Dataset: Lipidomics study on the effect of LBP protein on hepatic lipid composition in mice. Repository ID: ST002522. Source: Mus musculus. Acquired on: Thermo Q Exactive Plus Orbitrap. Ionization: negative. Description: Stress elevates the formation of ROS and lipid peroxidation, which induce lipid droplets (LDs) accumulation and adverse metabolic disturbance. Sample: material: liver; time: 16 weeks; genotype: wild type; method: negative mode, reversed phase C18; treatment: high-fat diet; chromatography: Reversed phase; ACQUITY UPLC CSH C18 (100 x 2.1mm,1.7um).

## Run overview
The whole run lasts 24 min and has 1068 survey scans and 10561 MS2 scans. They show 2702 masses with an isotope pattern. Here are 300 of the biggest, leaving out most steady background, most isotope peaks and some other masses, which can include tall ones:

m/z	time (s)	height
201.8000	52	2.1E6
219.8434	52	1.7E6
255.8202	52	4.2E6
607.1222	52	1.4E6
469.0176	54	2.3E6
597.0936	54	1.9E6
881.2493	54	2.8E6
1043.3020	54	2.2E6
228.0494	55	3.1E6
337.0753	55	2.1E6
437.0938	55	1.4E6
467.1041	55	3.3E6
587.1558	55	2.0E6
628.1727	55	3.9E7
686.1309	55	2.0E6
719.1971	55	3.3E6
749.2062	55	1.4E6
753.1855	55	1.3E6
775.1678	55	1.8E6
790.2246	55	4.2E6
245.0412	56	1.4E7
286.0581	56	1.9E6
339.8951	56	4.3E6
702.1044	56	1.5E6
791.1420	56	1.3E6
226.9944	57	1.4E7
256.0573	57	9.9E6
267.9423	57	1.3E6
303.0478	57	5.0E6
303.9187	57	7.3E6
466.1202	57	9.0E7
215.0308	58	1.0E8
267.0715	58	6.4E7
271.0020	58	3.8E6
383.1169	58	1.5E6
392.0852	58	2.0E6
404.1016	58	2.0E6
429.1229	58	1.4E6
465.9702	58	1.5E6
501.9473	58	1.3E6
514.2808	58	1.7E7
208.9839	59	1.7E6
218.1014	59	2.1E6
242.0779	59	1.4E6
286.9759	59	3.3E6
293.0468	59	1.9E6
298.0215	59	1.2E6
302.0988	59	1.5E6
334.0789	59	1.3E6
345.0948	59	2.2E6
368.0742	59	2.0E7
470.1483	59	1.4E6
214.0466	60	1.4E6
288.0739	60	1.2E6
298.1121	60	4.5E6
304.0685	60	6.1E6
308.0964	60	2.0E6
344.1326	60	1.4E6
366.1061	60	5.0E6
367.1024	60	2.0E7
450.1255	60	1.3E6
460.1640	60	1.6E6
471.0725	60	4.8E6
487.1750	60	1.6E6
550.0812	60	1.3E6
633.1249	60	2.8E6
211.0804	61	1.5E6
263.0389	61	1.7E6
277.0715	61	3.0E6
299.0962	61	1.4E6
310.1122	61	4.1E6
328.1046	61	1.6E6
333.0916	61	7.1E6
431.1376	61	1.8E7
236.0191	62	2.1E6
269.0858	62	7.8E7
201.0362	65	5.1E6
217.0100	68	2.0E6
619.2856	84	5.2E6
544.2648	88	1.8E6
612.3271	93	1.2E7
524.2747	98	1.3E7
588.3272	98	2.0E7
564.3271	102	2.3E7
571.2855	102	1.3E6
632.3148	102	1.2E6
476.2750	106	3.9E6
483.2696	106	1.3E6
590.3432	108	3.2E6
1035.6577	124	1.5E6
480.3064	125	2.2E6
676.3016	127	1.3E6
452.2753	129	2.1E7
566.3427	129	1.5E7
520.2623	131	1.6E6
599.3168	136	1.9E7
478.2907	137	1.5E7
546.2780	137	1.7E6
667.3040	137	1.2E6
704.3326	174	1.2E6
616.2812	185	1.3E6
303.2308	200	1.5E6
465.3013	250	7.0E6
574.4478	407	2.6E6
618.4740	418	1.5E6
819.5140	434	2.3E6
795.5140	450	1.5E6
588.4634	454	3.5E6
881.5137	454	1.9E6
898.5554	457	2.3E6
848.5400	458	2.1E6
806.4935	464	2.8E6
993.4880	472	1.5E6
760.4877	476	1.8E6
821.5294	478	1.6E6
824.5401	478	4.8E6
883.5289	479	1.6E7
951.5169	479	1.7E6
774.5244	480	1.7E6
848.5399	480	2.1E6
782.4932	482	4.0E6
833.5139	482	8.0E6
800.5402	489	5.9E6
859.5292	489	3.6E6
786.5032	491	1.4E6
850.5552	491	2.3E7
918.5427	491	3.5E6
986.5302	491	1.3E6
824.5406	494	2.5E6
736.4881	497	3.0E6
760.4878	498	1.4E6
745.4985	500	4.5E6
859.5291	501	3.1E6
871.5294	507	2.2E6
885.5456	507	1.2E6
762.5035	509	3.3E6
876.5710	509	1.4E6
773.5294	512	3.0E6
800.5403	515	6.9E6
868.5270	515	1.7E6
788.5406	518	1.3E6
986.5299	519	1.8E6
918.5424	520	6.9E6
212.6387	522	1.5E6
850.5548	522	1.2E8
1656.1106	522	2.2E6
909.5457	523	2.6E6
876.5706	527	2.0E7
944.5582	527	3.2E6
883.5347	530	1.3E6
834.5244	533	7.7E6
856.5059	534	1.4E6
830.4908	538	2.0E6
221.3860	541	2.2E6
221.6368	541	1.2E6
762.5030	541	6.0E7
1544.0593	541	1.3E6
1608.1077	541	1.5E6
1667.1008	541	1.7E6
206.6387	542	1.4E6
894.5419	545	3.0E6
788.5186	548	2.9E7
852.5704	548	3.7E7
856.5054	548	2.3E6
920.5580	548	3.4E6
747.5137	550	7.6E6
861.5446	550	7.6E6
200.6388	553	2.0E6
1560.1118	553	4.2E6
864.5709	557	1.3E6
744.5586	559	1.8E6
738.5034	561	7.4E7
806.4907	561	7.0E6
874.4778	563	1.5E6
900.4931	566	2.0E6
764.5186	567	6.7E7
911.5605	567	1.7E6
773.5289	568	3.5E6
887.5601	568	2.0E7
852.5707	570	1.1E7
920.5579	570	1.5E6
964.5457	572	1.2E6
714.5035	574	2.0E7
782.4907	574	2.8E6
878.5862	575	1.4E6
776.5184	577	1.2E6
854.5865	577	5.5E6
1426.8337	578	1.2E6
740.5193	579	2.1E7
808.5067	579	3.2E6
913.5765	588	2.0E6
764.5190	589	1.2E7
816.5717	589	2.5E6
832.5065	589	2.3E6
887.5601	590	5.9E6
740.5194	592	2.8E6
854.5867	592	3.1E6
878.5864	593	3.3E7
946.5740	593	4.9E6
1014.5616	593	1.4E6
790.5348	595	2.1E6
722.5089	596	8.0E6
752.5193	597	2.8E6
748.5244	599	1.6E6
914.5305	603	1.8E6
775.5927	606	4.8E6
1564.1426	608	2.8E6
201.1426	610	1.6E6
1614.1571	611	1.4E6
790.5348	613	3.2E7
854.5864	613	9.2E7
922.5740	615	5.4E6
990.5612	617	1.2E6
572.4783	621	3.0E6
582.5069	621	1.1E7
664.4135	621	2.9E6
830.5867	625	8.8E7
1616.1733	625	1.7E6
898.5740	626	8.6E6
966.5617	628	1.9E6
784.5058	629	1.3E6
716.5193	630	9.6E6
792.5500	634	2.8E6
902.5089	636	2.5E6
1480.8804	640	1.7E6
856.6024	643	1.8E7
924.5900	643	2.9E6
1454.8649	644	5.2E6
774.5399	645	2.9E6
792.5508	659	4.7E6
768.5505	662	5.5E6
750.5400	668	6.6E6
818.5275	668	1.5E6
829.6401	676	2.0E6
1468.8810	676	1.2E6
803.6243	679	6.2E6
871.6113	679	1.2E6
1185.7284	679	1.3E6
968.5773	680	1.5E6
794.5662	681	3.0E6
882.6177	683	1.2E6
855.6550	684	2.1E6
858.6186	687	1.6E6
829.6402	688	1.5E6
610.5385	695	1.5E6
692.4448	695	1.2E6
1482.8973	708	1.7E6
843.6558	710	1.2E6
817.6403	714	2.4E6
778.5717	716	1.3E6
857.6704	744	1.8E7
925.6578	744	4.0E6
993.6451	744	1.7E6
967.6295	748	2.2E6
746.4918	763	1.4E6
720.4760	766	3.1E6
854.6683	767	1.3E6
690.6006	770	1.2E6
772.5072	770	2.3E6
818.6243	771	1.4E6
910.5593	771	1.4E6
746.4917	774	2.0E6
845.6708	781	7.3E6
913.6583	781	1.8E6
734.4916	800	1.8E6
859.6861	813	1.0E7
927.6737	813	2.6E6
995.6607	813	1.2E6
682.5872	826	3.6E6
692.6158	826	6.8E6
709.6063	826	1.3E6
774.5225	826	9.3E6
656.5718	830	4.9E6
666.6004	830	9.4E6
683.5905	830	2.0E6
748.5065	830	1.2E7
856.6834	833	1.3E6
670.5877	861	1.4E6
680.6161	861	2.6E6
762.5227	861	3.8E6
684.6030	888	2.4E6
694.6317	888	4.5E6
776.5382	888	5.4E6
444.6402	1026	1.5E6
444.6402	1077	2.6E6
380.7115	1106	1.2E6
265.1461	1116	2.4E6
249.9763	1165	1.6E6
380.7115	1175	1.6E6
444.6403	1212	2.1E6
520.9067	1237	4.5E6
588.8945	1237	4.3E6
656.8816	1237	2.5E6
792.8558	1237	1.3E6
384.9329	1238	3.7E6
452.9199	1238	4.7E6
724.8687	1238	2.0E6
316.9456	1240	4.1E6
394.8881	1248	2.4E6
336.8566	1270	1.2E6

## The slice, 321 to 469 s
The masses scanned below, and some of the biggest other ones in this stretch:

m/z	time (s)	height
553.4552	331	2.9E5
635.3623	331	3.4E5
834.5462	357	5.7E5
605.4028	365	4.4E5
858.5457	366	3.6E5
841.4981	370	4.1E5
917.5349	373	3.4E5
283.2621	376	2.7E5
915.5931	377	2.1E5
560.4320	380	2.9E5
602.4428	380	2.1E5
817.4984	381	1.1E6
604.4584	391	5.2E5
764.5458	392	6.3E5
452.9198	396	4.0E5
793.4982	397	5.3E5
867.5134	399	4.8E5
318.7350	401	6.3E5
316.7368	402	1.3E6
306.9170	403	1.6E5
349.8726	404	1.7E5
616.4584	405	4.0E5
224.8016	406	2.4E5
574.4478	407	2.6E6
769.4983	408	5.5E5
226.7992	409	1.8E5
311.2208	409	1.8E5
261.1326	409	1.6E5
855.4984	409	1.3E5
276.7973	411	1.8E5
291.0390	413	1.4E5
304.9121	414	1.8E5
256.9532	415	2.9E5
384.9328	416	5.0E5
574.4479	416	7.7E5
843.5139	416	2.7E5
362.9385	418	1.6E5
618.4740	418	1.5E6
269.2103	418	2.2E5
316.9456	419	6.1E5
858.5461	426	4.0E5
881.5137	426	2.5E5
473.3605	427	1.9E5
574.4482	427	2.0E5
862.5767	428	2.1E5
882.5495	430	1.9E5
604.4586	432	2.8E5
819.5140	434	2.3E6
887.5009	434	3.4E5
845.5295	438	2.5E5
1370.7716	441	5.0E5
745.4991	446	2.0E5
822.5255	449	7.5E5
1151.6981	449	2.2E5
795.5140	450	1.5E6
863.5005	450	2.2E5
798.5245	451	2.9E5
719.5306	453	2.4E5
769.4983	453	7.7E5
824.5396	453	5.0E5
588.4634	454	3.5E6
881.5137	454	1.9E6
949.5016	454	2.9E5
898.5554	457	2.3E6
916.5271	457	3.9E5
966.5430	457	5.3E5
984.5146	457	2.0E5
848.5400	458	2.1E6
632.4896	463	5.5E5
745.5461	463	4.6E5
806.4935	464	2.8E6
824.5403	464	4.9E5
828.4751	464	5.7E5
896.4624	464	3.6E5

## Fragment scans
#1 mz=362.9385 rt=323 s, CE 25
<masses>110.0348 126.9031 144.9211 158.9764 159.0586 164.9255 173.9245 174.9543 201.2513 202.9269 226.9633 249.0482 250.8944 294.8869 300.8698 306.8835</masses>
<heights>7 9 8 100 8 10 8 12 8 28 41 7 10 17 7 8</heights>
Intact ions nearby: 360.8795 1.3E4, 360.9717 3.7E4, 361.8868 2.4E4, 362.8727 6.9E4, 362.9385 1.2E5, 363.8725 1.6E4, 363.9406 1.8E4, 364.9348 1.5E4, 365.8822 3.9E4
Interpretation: Reads as inorganic or metal-containing ion.

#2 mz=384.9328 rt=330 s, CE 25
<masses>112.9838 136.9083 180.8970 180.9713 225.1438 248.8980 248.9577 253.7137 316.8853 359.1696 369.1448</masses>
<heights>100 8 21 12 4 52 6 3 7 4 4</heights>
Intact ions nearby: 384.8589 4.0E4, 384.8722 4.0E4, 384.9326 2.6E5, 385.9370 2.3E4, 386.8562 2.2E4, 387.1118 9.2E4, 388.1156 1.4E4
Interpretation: Reads as inorganic or metal-containing ion.

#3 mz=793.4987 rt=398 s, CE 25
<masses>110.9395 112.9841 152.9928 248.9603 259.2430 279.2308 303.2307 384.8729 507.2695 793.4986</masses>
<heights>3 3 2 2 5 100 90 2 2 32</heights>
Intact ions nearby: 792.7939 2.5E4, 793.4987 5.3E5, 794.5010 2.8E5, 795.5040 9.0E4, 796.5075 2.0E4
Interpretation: C44H74O10P-; most likely C44H75O10P as [M-H]-. No structure assigned. Class: Glycerophospholipids.
Peaks:
279.2308 C18H31O2-
303.2307 C20H31O2-
793.4986 C44H74O10P- (precursor)

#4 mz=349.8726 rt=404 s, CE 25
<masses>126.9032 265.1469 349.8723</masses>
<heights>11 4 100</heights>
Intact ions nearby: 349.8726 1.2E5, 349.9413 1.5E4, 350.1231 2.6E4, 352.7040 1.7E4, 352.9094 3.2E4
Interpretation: Reads as inorganic or metal-containing ion. A better scan would help confirm this.

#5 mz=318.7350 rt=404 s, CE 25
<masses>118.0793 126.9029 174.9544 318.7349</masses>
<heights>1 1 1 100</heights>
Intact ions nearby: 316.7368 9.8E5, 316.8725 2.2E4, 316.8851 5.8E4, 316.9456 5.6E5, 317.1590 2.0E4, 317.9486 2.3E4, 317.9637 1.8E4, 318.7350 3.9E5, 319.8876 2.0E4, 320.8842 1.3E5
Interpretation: Reads as inorganic or metal-containing ion. A better scan would help confirm this.

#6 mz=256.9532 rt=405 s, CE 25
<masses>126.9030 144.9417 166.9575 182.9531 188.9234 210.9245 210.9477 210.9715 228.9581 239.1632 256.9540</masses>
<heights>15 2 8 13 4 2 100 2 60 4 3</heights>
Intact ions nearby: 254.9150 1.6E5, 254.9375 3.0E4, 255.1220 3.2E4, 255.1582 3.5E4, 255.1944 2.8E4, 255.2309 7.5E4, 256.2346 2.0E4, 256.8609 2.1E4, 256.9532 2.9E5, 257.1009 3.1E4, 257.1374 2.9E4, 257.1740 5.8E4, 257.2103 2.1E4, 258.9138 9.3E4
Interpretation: Reads as inorganic or metal-containing ion.

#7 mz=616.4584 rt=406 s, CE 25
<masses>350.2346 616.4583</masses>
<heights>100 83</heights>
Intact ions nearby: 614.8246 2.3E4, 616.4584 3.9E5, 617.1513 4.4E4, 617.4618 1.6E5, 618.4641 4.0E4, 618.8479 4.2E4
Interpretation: Best ion formula, uncertain: C34H66NO6S-.
Peaks:
350.2346 C17H36NO4S-
616.4583 C34H66NO6S- (precursor)
Ranked candidates for C34H67NO6S [M-H]-:
CC(C)CCCCCCCC=CCCC(O)CC(=O)NC(CS(=O)(=O)O)C(O)CCCCCCCCCCCC(C)C (0.23)
CCCCCCC=CCCC(O)C(=O)NC(CS(=O)(=O)O)C(O)CCCCCCCCCCCCCCCCCCC (0.06)
Flavocristamide A, CC(C)CCCCCCCCCC=CC(O)C(CS(=O)(=O)O)NC(=O)CC(O)CCCCCCCCCCCC(C)C (0.05)
CCCCCCC=CC(O)C(CS(=O)(=O)O)NC(=O)C(O)CCCCCCCCCCCCCCCCCCCCC (0.04)
CCCCCCCCCCCCCCCCC=CC(O)C(CS(=O)(=O)O)NC(=O)C(O)CCCCCCCCCCC (0.03)
something else (0.59)

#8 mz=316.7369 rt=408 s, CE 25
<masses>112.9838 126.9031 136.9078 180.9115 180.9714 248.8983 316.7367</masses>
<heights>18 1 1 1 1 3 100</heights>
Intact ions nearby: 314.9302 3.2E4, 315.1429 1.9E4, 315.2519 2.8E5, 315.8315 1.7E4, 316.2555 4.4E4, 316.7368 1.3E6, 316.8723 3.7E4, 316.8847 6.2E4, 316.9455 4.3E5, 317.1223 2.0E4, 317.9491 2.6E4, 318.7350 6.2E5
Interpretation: Reads as inorganic or metal-containing ion.

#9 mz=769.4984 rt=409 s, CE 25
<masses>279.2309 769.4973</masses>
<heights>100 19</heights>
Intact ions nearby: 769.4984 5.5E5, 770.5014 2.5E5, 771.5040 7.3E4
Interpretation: C42H74O10P-; most likely C42H75O10P as [M-H]-. No structure assigned. Class: Glycerophospholipids.
Peaks:
279.2309 C18H31O2-
769.4973 C42H74O10P- (precursor)

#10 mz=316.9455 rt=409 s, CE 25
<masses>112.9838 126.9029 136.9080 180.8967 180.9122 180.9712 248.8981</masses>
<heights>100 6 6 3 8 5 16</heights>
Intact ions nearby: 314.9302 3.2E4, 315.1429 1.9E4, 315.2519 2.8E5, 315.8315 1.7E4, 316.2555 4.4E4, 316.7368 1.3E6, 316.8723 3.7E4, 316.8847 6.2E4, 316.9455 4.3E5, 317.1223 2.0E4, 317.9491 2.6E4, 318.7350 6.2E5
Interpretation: Reads as inorganic or metal-containing ion. The spectrum may be mixed.

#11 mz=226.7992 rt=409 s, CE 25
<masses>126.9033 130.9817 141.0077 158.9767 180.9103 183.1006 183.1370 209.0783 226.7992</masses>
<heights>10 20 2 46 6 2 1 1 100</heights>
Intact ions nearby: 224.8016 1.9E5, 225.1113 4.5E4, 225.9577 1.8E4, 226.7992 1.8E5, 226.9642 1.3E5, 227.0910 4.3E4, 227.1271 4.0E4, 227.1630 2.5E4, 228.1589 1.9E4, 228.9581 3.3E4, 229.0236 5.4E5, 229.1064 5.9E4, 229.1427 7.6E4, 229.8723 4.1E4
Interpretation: Reads as inorganic or metal-containing ion. The spectrum may be mixed.

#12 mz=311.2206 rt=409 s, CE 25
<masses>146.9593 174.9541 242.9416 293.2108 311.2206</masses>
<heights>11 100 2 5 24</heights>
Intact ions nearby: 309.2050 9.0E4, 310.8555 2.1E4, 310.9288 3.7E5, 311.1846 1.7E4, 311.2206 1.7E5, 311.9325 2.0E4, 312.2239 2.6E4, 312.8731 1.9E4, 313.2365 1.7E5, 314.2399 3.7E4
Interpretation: Best ion formula, uncertain: C18H31O4-. Much of the strong signal is not assigned to this ion. The spectrum may be mixed.

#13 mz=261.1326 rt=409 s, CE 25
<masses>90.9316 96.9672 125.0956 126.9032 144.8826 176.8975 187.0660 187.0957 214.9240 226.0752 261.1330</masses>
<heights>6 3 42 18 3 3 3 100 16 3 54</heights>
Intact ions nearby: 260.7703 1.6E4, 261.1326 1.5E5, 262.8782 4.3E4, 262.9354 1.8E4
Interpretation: Best ion formula, uncertain: C12H21O6-. This spectrum alone may not be enough to confirm it.
Peaks:
125.0956 C8H13O-
187.0957 C9H15O4-
261.1330 C12H21O6- (precursor)

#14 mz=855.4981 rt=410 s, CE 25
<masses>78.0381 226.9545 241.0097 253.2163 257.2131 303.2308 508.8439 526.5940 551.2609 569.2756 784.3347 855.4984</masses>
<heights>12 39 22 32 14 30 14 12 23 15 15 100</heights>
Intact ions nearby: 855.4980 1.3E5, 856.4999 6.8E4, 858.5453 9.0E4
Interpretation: Fragments are those of a phosphatidylinositol. Mass fits PI 16:1_20:4, C45H77O13P, as [M-H]-.
Peaks:
241.0097 C6H10O8P-
253.2163 C16H29O2-
303.2308 C20H31O2-
855.4984 C45H76O13P- (precursor)

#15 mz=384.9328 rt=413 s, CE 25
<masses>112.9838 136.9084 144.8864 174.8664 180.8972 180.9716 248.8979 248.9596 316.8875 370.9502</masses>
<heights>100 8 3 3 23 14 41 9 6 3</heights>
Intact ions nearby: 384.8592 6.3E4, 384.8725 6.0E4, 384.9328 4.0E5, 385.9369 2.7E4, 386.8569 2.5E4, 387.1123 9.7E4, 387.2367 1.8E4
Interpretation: Reads as inorganic or metal-containing ion.

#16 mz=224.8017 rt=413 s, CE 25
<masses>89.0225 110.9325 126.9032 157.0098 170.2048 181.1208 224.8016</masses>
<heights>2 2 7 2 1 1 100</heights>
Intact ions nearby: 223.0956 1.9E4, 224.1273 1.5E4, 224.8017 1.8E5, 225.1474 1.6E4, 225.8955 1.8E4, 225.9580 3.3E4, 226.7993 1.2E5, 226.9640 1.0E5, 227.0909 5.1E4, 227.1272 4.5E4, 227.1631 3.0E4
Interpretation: Reads as inorganic or metal-containing ion. A better scan would help confirm this.

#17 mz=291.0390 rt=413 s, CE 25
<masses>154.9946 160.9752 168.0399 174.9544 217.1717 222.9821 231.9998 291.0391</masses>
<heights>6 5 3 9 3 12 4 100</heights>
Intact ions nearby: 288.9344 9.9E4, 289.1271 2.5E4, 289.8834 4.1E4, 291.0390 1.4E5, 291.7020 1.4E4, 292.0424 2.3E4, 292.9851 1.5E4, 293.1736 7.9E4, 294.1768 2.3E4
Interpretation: Reads as inorganic or metal-containing ion.

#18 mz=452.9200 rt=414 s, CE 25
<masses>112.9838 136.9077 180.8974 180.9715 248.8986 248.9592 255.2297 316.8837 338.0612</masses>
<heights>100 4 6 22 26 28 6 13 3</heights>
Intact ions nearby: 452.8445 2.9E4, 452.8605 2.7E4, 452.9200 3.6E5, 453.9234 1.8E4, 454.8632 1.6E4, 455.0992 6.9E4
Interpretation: Reads as inorganic or metal-containing ion.

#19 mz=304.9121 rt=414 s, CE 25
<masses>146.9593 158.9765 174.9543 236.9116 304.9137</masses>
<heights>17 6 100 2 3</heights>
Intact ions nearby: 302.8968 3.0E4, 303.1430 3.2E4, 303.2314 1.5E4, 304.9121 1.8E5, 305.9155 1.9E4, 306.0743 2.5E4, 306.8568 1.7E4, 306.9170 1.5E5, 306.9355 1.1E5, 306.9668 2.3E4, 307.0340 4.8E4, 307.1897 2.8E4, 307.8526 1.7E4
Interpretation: Reads as inorganic or metal-containing ion. A better scan would help confirm this.

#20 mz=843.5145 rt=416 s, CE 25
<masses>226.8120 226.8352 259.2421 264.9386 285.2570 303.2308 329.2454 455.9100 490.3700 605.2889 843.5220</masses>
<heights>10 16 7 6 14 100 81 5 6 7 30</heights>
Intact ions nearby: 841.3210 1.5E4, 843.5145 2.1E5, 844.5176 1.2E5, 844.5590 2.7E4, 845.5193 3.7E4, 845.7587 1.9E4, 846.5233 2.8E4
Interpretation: C48H76O10P-; most likely C48H77O10P as [M-H]-. No structure assigned. Class: Glycerophospholipids.
Peaks:
259.2421 C19H31-
285.2570 C21H33-
303.2308 C20H31O2-
329.2454 C22H33O2-

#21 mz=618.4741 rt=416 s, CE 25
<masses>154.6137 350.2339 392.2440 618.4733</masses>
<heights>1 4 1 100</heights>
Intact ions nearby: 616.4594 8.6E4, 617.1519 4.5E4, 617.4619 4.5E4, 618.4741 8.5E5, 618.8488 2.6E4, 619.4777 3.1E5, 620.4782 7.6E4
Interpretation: C34H68NO6S-; most likely C34H69NO6S as [M-H]-. No structure assigned. Class: Fatty Acyls.
Peaks:
350.2339 C17H36NO4S-
392.2440 C19H38NO5S-
618.4733 C34H68NO6S- (precursor)
Ranked candidates for C34H69NO6S [M-H]-:
Sulfobacin A, CC(C)CCCCCCCCCCCC(O)CC(=O)NC(CS(=O)(=O)O)C(O)CCCCCCCCCCCC(C)C (0.46)
something else (0.54)

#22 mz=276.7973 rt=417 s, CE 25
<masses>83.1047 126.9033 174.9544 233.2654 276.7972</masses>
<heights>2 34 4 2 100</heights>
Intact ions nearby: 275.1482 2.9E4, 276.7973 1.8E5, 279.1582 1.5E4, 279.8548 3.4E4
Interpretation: Reads as inorganic or metal-containing ion.

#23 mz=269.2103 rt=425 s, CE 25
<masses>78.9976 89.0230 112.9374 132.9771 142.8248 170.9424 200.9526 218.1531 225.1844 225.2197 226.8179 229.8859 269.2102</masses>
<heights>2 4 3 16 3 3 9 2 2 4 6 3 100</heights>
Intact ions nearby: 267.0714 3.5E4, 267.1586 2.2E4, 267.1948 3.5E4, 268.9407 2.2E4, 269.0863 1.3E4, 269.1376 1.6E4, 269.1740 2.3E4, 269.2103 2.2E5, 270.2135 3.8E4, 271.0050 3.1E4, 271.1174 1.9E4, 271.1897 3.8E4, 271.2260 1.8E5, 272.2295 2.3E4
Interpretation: The ion is C16H29O3-. A better scan would help confirm this.

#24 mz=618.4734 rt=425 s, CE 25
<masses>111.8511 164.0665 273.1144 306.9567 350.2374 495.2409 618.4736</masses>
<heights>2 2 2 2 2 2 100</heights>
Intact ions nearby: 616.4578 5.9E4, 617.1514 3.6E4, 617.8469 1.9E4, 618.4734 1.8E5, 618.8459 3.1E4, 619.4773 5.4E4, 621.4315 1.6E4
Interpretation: Best ion formula, uncertain: C34H68NO6S-. A better scan would help confirm this.

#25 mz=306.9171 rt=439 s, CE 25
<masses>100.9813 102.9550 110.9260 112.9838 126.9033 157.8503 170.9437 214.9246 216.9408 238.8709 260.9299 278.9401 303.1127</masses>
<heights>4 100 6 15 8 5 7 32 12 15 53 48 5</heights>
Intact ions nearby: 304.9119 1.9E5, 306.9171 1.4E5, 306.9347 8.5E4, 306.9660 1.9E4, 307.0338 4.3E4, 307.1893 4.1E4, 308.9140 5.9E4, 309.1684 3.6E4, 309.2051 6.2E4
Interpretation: Reads as inorganic or metal-containing ion. The spectrum may be mixed.

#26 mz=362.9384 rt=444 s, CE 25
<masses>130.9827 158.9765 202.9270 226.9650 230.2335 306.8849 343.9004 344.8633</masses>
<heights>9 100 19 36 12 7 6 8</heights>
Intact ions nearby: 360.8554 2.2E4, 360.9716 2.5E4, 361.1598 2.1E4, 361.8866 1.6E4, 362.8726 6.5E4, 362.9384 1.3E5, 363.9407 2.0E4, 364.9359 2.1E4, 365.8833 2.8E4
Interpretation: Reads as inorganic or metal-containing ion.

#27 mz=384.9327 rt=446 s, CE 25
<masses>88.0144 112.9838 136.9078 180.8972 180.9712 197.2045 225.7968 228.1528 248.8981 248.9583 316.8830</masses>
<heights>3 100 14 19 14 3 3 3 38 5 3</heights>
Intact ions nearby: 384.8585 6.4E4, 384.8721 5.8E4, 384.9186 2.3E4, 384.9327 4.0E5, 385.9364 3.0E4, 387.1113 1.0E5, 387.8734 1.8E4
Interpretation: Reads as inorganic or metal-containing ion.

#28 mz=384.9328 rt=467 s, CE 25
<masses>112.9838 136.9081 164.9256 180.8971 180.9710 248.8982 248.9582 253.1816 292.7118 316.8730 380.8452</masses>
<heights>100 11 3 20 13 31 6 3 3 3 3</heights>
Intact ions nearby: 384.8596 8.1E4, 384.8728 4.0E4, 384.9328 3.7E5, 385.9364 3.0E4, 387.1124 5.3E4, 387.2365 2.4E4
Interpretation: Reads as inorganic or metal-containing ion.

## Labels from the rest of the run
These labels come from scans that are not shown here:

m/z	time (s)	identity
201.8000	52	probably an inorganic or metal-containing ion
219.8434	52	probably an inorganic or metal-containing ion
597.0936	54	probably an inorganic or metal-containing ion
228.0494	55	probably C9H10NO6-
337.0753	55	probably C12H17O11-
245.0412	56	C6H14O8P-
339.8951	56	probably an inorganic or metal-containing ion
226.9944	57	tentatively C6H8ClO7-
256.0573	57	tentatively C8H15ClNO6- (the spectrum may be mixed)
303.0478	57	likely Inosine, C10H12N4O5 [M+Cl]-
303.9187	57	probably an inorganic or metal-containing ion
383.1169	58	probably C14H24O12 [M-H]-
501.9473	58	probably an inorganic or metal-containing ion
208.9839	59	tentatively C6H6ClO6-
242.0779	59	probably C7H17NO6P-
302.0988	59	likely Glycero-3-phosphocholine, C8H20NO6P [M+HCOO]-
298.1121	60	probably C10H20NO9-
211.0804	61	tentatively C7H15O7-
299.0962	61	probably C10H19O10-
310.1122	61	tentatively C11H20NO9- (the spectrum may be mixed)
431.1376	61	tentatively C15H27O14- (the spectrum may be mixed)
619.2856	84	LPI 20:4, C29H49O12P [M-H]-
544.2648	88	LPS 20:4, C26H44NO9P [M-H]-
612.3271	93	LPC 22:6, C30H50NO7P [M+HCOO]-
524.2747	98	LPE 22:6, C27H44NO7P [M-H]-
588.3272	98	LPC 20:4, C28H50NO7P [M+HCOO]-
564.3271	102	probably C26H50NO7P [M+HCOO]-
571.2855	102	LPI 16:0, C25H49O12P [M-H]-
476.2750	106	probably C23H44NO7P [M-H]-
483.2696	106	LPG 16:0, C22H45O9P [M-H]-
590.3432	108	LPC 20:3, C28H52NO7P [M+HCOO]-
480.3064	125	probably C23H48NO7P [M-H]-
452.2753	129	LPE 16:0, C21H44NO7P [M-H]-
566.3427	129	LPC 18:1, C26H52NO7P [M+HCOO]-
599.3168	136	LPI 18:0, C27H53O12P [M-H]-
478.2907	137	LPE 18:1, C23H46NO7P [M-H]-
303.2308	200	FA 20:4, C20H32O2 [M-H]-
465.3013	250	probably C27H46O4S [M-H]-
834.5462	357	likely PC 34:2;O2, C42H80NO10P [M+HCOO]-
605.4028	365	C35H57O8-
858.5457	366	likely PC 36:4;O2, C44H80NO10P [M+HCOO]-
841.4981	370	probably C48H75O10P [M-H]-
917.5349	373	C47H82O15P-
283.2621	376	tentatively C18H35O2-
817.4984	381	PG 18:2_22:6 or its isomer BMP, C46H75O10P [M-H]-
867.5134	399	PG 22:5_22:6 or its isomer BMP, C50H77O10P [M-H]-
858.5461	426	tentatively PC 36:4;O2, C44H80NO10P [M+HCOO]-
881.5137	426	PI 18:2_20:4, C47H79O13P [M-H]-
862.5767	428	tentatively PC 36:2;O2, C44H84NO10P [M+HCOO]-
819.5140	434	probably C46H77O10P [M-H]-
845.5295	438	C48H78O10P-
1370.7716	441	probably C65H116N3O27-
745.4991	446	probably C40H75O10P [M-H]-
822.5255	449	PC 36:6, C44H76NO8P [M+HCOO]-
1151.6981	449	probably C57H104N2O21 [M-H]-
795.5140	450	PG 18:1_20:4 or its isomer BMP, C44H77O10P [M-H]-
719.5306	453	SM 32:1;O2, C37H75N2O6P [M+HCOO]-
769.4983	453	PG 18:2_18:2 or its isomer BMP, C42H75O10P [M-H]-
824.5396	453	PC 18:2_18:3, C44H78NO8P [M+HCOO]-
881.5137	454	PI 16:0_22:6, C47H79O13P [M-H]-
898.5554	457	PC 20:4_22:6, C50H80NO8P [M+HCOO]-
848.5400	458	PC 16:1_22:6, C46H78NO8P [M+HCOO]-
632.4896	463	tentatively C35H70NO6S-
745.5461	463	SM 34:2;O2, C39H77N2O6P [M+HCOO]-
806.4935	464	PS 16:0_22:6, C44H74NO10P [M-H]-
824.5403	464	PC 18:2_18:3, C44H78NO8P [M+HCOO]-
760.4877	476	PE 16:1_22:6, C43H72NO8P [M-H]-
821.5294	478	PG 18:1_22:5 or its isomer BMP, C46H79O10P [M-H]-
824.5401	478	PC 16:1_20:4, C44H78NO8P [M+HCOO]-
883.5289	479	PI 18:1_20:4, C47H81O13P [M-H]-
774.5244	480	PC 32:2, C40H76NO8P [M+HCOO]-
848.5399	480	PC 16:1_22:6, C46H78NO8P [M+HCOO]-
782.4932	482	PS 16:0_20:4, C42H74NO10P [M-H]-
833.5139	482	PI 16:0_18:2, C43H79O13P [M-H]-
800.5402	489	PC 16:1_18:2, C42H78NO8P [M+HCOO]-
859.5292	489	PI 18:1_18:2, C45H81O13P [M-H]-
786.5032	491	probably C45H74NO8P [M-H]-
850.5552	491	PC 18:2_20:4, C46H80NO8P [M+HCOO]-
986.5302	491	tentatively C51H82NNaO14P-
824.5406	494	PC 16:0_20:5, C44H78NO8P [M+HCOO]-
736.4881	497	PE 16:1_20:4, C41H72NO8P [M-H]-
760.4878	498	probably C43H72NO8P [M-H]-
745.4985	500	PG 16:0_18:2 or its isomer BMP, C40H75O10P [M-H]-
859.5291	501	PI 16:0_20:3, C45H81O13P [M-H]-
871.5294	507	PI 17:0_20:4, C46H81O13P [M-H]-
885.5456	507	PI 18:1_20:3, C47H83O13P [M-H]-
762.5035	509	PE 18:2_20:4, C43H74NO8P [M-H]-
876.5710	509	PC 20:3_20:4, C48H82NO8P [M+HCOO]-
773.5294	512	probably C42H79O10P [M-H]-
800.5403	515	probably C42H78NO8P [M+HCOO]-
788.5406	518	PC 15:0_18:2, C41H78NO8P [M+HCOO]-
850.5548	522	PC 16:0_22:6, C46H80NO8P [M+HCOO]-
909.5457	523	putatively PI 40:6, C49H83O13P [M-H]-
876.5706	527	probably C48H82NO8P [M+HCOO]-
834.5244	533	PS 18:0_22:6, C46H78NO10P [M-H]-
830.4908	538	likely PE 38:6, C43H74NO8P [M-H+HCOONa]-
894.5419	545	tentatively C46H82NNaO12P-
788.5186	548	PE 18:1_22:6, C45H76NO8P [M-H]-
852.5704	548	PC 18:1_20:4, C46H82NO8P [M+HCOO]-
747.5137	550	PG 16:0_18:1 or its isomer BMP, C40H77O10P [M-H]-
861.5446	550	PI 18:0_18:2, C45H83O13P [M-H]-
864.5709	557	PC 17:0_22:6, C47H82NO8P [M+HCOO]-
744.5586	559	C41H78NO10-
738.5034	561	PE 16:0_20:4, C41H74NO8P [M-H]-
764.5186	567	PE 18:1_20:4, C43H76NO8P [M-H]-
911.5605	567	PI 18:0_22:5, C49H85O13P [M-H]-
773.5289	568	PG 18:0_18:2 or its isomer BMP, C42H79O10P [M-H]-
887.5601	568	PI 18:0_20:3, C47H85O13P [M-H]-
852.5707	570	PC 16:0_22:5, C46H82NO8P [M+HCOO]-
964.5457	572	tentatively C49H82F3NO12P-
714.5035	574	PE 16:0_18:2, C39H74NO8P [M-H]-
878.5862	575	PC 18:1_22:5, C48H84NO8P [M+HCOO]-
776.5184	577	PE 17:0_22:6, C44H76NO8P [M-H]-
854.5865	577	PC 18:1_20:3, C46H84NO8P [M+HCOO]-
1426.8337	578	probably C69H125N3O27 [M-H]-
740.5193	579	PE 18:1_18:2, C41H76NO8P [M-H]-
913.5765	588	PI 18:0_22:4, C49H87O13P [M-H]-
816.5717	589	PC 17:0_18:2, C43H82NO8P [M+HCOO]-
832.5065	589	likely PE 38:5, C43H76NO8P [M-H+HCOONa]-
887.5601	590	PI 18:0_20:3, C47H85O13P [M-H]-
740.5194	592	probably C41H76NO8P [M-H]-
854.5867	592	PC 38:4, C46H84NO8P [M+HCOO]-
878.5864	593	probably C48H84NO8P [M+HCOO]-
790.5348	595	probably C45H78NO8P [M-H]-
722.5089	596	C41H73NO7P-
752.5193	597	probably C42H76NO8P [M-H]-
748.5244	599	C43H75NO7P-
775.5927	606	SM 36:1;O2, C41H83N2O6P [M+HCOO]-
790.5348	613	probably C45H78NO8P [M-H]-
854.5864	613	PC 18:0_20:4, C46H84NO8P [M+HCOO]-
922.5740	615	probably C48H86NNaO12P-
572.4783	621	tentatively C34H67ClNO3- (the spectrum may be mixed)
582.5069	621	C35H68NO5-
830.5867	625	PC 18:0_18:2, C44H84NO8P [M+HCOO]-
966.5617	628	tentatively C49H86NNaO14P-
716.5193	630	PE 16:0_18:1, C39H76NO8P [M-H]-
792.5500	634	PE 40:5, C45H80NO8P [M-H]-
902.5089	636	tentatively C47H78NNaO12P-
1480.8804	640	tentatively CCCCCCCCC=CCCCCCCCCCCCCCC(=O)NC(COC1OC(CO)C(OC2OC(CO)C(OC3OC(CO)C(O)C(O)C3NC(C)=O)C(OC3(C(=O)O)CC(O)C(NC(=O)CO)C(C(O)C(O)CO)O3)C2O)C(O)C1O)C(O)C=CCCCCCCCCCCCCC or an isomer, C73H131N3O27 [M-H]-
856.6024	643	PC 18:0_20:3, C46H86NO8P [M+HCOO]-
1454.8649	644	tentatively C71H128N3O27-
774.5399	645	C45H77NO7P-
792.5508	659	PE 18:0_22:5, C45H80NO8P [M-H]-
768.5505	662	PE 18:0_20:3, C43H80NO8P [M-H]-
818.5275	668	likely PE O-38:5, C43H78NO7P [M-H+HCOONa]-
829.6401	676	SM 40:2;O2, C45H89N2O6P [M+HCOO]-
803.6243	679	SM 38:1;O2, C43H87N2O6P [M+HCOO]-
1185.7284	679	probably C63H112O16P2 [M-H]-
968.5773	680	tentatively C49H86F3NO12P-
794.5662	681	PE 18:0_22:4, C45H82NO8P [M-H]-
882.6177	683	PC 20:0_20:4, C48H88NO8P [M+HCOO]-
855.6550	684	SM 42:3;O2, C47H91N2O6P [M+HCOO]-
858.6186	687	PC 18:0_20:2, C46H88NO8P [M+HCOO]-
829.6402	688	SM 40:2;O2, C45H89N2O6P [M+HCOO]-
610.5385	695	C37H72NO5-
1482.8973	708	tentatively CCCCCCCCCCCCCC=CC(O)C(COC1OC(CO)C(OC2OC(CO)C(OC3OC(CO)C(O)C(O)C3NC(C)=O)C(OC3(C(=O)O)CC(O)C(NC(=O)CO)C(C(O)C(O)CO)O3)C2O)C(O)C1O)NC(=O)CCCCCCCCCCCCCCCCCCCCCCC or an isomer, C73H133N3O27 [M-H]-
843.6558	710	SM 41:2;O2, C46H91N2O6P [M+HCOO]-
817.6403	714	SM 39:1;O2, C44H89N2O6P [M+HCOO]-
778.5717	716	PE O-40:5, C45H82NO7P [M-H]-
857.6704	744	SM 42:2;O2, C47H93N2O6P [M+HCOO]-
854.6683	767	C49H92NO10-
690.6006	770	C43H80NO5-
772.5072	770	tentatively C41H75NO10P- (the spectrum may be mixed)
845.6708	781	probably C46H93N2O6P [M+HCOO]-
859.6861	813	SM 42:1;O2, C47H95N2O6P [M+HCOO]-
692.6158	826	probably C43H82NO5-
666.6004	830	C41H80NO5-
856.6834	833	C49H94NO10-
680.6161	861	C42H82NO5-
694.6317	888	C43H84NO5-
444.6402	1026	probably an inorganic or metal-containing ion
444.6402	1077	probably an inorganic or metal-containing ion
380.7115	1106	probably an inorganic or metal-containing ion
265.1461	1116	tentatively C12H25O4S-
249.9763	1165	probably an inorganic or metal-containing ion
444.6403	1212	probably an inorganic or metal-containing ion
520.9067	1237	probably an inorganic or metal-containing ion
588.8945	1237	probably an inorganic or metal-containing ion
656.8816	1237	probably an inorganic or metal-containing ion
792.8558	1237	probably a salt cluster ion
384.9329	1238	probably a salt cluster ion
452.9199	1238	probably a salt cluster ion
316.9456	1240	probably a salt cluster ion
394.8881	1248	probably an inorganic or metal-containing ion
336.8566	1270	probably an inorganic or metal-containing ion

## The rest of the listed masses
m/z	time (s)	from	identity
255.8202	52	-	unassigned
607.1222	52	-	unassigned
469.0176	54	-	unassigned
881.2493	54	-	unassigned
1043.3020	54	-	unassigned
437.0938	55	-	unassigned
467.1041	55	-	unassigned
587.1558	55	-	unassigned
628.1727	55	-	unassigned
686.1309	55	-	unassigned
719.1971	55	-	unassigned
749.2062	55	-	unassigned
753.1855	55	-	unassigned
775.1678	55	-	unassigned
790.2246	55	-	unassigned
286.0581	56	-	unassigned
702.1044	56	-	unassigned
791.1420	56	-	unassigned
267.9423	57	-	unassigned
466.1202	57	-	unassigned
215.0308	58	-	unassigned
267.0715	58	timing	probably [M-H]- of the molecule that gives 303.0478 (likely Inosine)
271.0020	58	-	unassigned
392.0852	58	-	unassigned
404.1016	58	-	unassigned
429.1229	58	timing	probably [M+HCOO]- of the molecule that gives 383.1169 (C14H24O12)
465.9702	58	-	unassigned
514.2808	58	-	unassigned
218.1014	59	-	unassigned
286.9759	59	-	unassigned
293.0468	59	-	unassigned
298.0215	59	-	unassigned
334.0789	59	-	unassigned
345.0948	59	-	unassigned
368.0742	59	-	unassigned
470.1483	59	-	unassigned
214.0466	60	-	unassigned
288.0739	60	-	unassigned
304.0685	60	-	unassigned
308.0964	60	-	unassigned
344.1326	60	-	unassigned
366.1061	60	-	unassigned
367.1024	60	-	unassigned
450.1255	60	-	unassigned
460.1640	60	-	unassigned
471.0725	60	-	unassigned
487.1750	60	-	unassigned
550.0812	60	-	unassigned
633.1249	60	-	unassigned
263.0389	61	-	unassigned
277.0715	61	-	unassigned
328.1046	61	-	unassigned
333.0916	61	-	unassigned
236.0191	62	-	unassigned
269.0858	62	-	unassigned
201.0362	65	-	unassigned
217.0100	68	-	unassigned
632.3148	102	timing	probably [M+HCOO+HCOONa]- of the molecule that gives 564.3271 (C26H50NO7P)
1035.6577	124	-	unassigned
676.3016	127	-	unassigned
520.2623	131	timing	probably [M-H+HCOONa]- of the molecule that gives 452.2753 (LPE 16:0)
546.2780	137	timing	probably [M-H+HCOONa]- of the molecule that gives 478.2907 (LPE 18:1)
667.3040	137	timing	probably [M-H+HCOONa]- of the molecule that gives 599.3168 (LPI 18:0)
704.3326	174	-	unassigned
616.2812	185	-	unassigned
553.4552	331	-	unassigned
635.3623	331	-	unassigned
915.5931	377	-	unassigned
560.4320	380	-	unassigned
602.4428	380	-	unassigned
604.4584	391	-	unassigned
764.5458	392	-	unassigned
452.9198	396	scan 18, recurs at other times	probably an inorganic or metal-containing ion (perhaps background, or a peak's tail)
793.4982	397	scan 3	probably C44H75O10P [M-H]-
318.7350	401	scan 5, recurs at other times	probably an inorganic or metal-containing ion (perhaps background, or a peak's tail)
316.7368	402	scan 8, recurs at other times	probably an inorganic or metal-containing ion (perhaps background, or a peak's tail)
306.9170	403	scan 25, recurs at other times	probably an inorganic or metal-containing ion (perhaps background, or a peak's tail)
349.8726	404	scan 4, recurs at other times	probably an inorganic or metal-containing ion (perhaps background, or a peak's tail)
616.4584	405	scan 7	tentatively C34H66NO6S-
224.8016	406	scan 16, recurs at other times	probably an inorganic or metal-containing ion (perhaps background, or a peak's tail)
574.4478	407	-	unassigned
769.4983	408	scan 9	probably C42H75O10P [M-H]-
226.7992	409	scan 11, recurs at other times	probably an inorganic or metal-containing ion (perhaps background, or a peak's tail)
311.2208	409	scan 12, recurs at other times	tentatively C18H31O4- (the spectrum may be mixed) (perhaps background, or a peak's tail)
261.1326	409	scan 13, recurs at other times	tentatively C12H21O6- (perhaps background, or a peak's tail)
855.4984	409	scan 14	PI 16:1_20:4, C45H77O13P [M-H]-
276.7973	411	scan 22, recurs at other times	probably an inorganic or metal-containing ion (perhaps background, or a peak's tail)
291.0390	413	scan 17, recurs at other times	probably an inorganic or metal-containing ion (perhaps background, or a peak's tail)
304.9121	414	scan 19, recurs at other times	probably an inorganic or metal-containing ion (perhaps background, or a peak's tail)
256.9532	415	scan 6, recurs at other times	probably an inorganic or metal-containing ion (perhaps background, or a peak's tail)
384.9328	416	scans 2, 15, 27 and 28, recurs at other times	probably an inorganic or metal-containing ion (perhaps background, or a peak's tail)
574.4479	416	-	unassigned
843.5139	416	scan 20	probably C48H77O10P [M-H]-
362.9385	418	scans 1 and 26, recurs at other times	probably an inorganic or metal-containing ion (perhaps background, or a peak's tail)
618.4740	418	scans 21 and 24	probably C34H69NO6S [M-H]-
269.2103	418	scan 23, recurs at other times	probably C16H29O3- (perhaps background, or a peak's tail)
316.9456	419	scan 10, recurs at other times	probably an inorganic or metal-containing ion (perhaps background, or a peak's tail)
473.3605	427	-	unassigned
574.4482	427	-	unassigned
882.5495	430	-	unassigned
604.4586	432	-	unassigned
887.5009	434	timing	probably [M-H+HCOONa]- of the molecule that gives 819.5140 (C46H77O10P)
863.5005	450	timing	probably [M-H+HCOONa]- of the molecule that gives 795.5140 (PG 18:1_20:4 or its isomer BMP)
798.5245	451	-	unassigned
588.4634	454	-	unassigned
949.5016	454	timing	probably [M-H+HCOONa]- of the molecule that gives 881.5137 (PI 16:0_22:6)
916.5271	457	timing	probably [M+HCOO+HCOONa]- of the molecule that gives 848.5400 (PC 16:1_22:6)
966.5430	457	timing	probably [M+HCOO+HCOONa]- of the molecule that gives 898.5554 (PC 20:4_22:6)
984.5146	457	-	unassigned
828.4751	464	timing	probably [M+Na-2H]- of the molecule that gives 806.4935 (PS 16:0_22:6)
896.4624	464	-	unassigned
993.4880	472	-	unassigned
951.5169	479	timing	probably [M-H+HCOONa]- of the molecule that gives 883.5289 (PI 18:1_20:4)
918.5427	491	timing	probably [M+HCOO+HCOONa]- of the molecule that gives 850.5552 (PC 18:2_20:4)
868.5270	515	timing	probably [M+HCOO+HCOONa]- of the molecule that gives 800.5403 (C42H78NO8P)
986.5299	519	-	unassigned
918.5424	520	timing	probably [M+HCOO+HCOONa]- of the molecule that gives 850.5548 (PC 16:0_22:6)
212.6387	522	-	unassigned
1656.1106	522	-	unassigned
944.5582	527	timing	probably [M+HCOO+HCOONa]- of the molecule that gives 876.5706 (C48H82NO8P)
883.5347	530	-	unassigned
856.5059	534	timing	probably [M+Na-2H]- of the molecule that gives 834.5244 (PS 18:0_22:6)
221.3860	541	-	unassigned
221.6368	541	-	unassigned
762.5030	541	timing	probably [M-H]- of the molecule that gives 830.4908 (likely PE 38:6)
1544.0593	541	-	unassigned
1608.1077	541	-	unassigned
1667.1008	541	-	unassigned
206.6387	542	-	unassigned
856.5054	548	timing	probably [M-H+HCOONa]- of the molecule that gives 788.5186 (PE 18:1_22:6)
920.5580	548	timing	probably [M+HCOO+HCOONa]- of the molecule that gives 852.5704 (PC 18:1_20:4)
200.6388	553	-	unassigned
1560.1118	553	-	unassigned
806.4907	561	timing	probably [M-H+HCOONa]- of the molecule that gives 738.5034 (PE 16:0_20:4)
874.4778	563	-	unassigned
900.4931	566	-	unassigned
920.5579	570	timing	probably [M+HCOO+HCOONa]- of the molecule that gives 852.5707 (PC 16:0_22:5)
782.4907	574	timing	probably [M-H+HCOONa]- of the molecule that gives 714.5035 (PE 16:0_18:2)
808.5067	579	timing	probably [M-H+HCOONa]- of the molecule that gives 740.5193 (PE 18:1_18:2)
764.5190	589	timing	probably [M-H]- of the molecule that gives 832.5065 (likely PE 38:5)
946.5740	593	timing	probably [M+HCOO+HCOONa]- of the molecule that gives 878.5864 (C48H84NO8P)
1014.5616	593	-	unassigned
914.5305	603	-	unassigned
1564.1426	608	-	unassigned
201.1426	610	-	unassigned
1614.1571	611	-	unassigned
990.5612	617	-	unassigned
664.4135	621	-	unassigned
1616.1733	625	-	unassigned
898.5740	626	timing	probably [M+HCOO+HCOONa]- of the molecule that gives 830.5867 (PC 18:0_18:2)
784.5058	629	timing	probably [M-H+HCOONa]- of the molecule that gives 716.5193 (PE 16:0_18:1)
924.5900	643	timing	probably [M+HCOO+HCOONa]- of the molecule that gives 856.6024 (PC 18:0_20:3)
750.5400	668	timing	probably [M-H]- of the molecule that gives 818.5275 (likely PE O-38:5)
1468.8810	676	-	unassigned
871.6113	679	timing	probably [M+HCOO+HCOONa]- of the molecule that gives 803.6243 (SM 38:1;O2)
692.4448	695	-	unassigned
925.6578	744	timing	probably [M+HCOO+HCOONa]- of the molecule that gives 857.6704 (SM 42:2;O2)
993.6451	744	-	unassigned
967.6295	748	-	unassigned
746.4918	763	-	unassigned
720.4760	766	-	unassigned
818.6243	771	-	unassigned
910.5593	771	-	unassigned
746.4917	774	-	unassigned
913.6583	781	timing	probably [M+HCOO+HCOONa]- of the molecule that gives 845.6708 (C46H93N2O6P)
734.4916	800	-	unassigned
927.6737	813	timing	probably [M+HCOO+HCOONa]- of the molecule that gives 859.6861 (SM 42:1;O2)
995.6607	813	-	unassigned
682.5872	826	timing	probably [M+Cl]- of the molecule that gives 692.6158 (C42H81NO3)
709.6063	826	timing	probably [M+NO3]- of the molecule that gives 692.6158 (C42H81NO3)
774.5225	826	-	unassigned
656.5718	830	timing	probably [M+Cl]- of the molecule that gives 666.6004 (C40H79NO3)
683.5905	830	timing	probably [M+NO3]- of the molecule that gives 666.6004 (C40H79NO3)
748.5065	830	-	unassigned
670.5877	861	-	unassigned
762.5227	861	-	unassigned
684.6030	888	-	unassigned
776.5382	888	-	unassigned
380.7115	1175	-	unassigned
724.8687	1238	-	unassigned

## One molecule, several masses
- At 57 s, 2 masses probably come from one molecule, likely Inosine (C10H12N4O5): 303.0478 [M+Cl]- and 267.0715 [M-H]-.
- At 58 s, 2 masses probably come from one molecule, C14H24O12: 383.1169 [M-H]- and 429.1229 [M+HCOO]-.
- At 102 s, 2 masses probably come from one molecule, C26H50NO7P: 564.3271 [M+HCOO]- and 632.3148 [M+HCOO+HCOONa]-.
- At 129 s, 2 masses probably come from one molecule, LPE 16:0 (C21H44NO7P): 452.2753 [M-H]- and 520.2623 [M-H+HCOONa]-.
- At 136 s, 2 masses probably come from one molecule, LPI 18:0 (C27H53O12P): 599.3168 [M-H]- and 667.3040 [M-H+HCOONa]-.
- At 137 s, 2 masses probably come from one molecule, LPE 18:1 (C23H46NO7P): 478.2907 [M-H]- and 546.2780 [M-H+HCOONa]-.
- At 434 s, 2 masses probably come from one molecule, C46H77O10P: 819.5140 [M-H]- and 887.5009 [M-H+HCOONa]-.
- At 450 s, 2 masses probably come from one molecule, PG 18:1_20:4 or its isomer BMP (C44H77O10P): 795.5140 [M-H]- and 863.5005 [M-H+HCOONa]-.
- At 454 s, 2 masses probably come from one molecule, PI 16:0_22:6 (C47H79O13P): 881.5137 [M-H]- and 949.5016 [M-H+HCOONa]-.
- At 457 s, 2 masses probably come from one molecule, PC 20:4_22:6 (C50H80NO8P): 898.5554 [M+HCOO]- and 966.5430 [M+HCOO+HCOONa]-.
- At 458 s, 2 masses probably come from one molecule, PC 16:1_22:6 (C46H78NO8P): 848.5400 [M+HCOO]- and 916.5271 [M+HCOO+HCOONa]-.
- At 464 s, 2 masses probably come from one molecule, PS 16:0_22:6 (C44H74NO10P): 806.4935 [M-H]- and 828.4751 [M+Na-2H]-.
- At 479 s, 2 masses probably come from one molecule, PI 18:1_20:4 (C47H81O13P): 883.5289 [M-H]- and 951.5169 [M-H+HCOONa]-.
- At 491 s, 2 masses probably come from one molecule, PC 18:2_20:4 (C46H80NO8P): 850.5552 [M+HCOO]- and 918.5427 [M+HCOO+HCOONa]-.
- At 515 s, 2 masses probably come from one molecule, C42H78NO8P: 800.5403 [M+HCOO]- and 868.5270 [M+HCOO+HCOONa]-.
- At 522 s, 2 masses probably come from one molecule, PC 16:0_22:6 (C46H80NO8P): 850.5548 [M+HCOO]- and 918.5424 [M+HCOO+HCOONa]-.
- At 527 s, 2 masses probably come from one molecule, C48H82NO8P: 876.5706 [M+HCOO]- and 944.5582 [M+HCOO+HCOONa]-.
- At 533 s, 2 masses probably come from one molecule, PS 18:0_22:6 (C46H78NO10P): 834.5244 [M-H]- and 856.5059 [M+Na-2H]-.
- At 538 s, 2 masses probably come from one molecule, likely PE 38:6 (C43H74NO8P): 830.4908 [M-H+HCOONa]- and 762.5030 [M-H]-.
- At 548 s, 2 masses probably come from one molecule, PC 18:1_20:4 (C46H82NO8P): 852.5704 [M+HCOO]- and 920.5580 [M+HCOO+HCOONa]-.
- At 548 s, 2 masses probably come from one molecule, PE 18:1_22:6 (C45H76NO8P): 788.5186 [M-H]- and 856.5054 [M-H+HCOONa]-.
- At 561 s, 2 masses probably come from one molecule, PE 16:0_20:4 (C41H74NO8P): 738.5034 [M-H]- and 806.4907 [M-H+HCOONa]-.
- At 570 s, 2 masses probably come from one molecule, PC 16:0_22:5 (C46H82NO8P): 852.5707 [M+HCOO]- and 920.5579 [M+HCOO+HCOONa]-.
- At 574 s, 2 masses probably come from one molecule, PE 16:0_18:2 (C39H74NO8P): 714.5035 [M-H]- and 782.4907 [M-H+HCOONa]-.
- At 579 s, 2 masses probably come from one molecule, PE 18:1_18:2 (C41H76NO8P): 740.5193 [M-H]- and 808.5067 [M-H+HCOONa]-.
- At 589 s, 2 masses probably come from one molecule, likely PE 38:5 (C43H76NO8P): 832.5065 [M-H+HCOONa]- and 764.5190 [M-H]-.
- At 593 s, 2 masses probably come from one molecule, C48H84NO8P: 878.5864 [M+HCOO]- and 946.5740 [M+HCOO+HCOONa]-.
- At 625 s, 2 masses probably come from one molecule, PC 18:0_18:2 (C44H84NO8P): 830.5867 [M+HCOO]- and 898.5740 [M+HCOO+HCOONa]-.
- At 630 s, 2 masses probably come from one molecule, PE 16:0_18:1 (C39H76NO8P): 716.5193 [M-H]- and 784.5058 [M-H+HCOONa]-.
- At 643 s, 2 masses probably come from one molecule, PC 18:0_20:3 (C46H86NO8P): 856.6024 [M+HCOO]- and 924.5900 [M+HCOO+HCOONa]-.
- At 668 s, 2 masses probably come from one molecule, likely PE O-38:5 (C43H78NO7P): 818.5275 [M-H+HCOONa]- and 750.5400 [M-H]-.
- At 679 s, 2 masses probably come from one molecule, SM 38:1;O2 (C43H87N2O6P): 803.6243 [M+HCOO]- and 871.6113 [M+HCOO+HCOONa]-.
- At 744 s, 2 masses probably come from one molecule, SM 42:2;O2 (C47H93N2O6P): 857.6704 [M+HCOO]- and 925.6578 [M+HCOO+HCOONa]-.
- At 781 s, 2 masses probably come from one molecule, C46H93N2O6P: 845.6708 [M+HCOO]- and 913.6583 [M+HCOO+HCOONa]-.
- At 813 s, 2 masses probably come from one molecule, SM 42:1;O2 (C47H95N2O6P): 859.6861 [M+HCOO]- and 927.6737 [M+HCOO+HCOONa]-.
- At 826 s, 3 masses probably come from one molecule, C42H81NO3: 692.6158 [M+HCOO]-, 682.5872 [M+Cl]- and 709.6063 [M+NO3]-.
- At 830 s, 3 masses probably come from one molecule, C40H79NO3: 666.6004 [M+HCOO]-, 656.5718 [M+Cl]- and 683.5905 [M+NO3]-.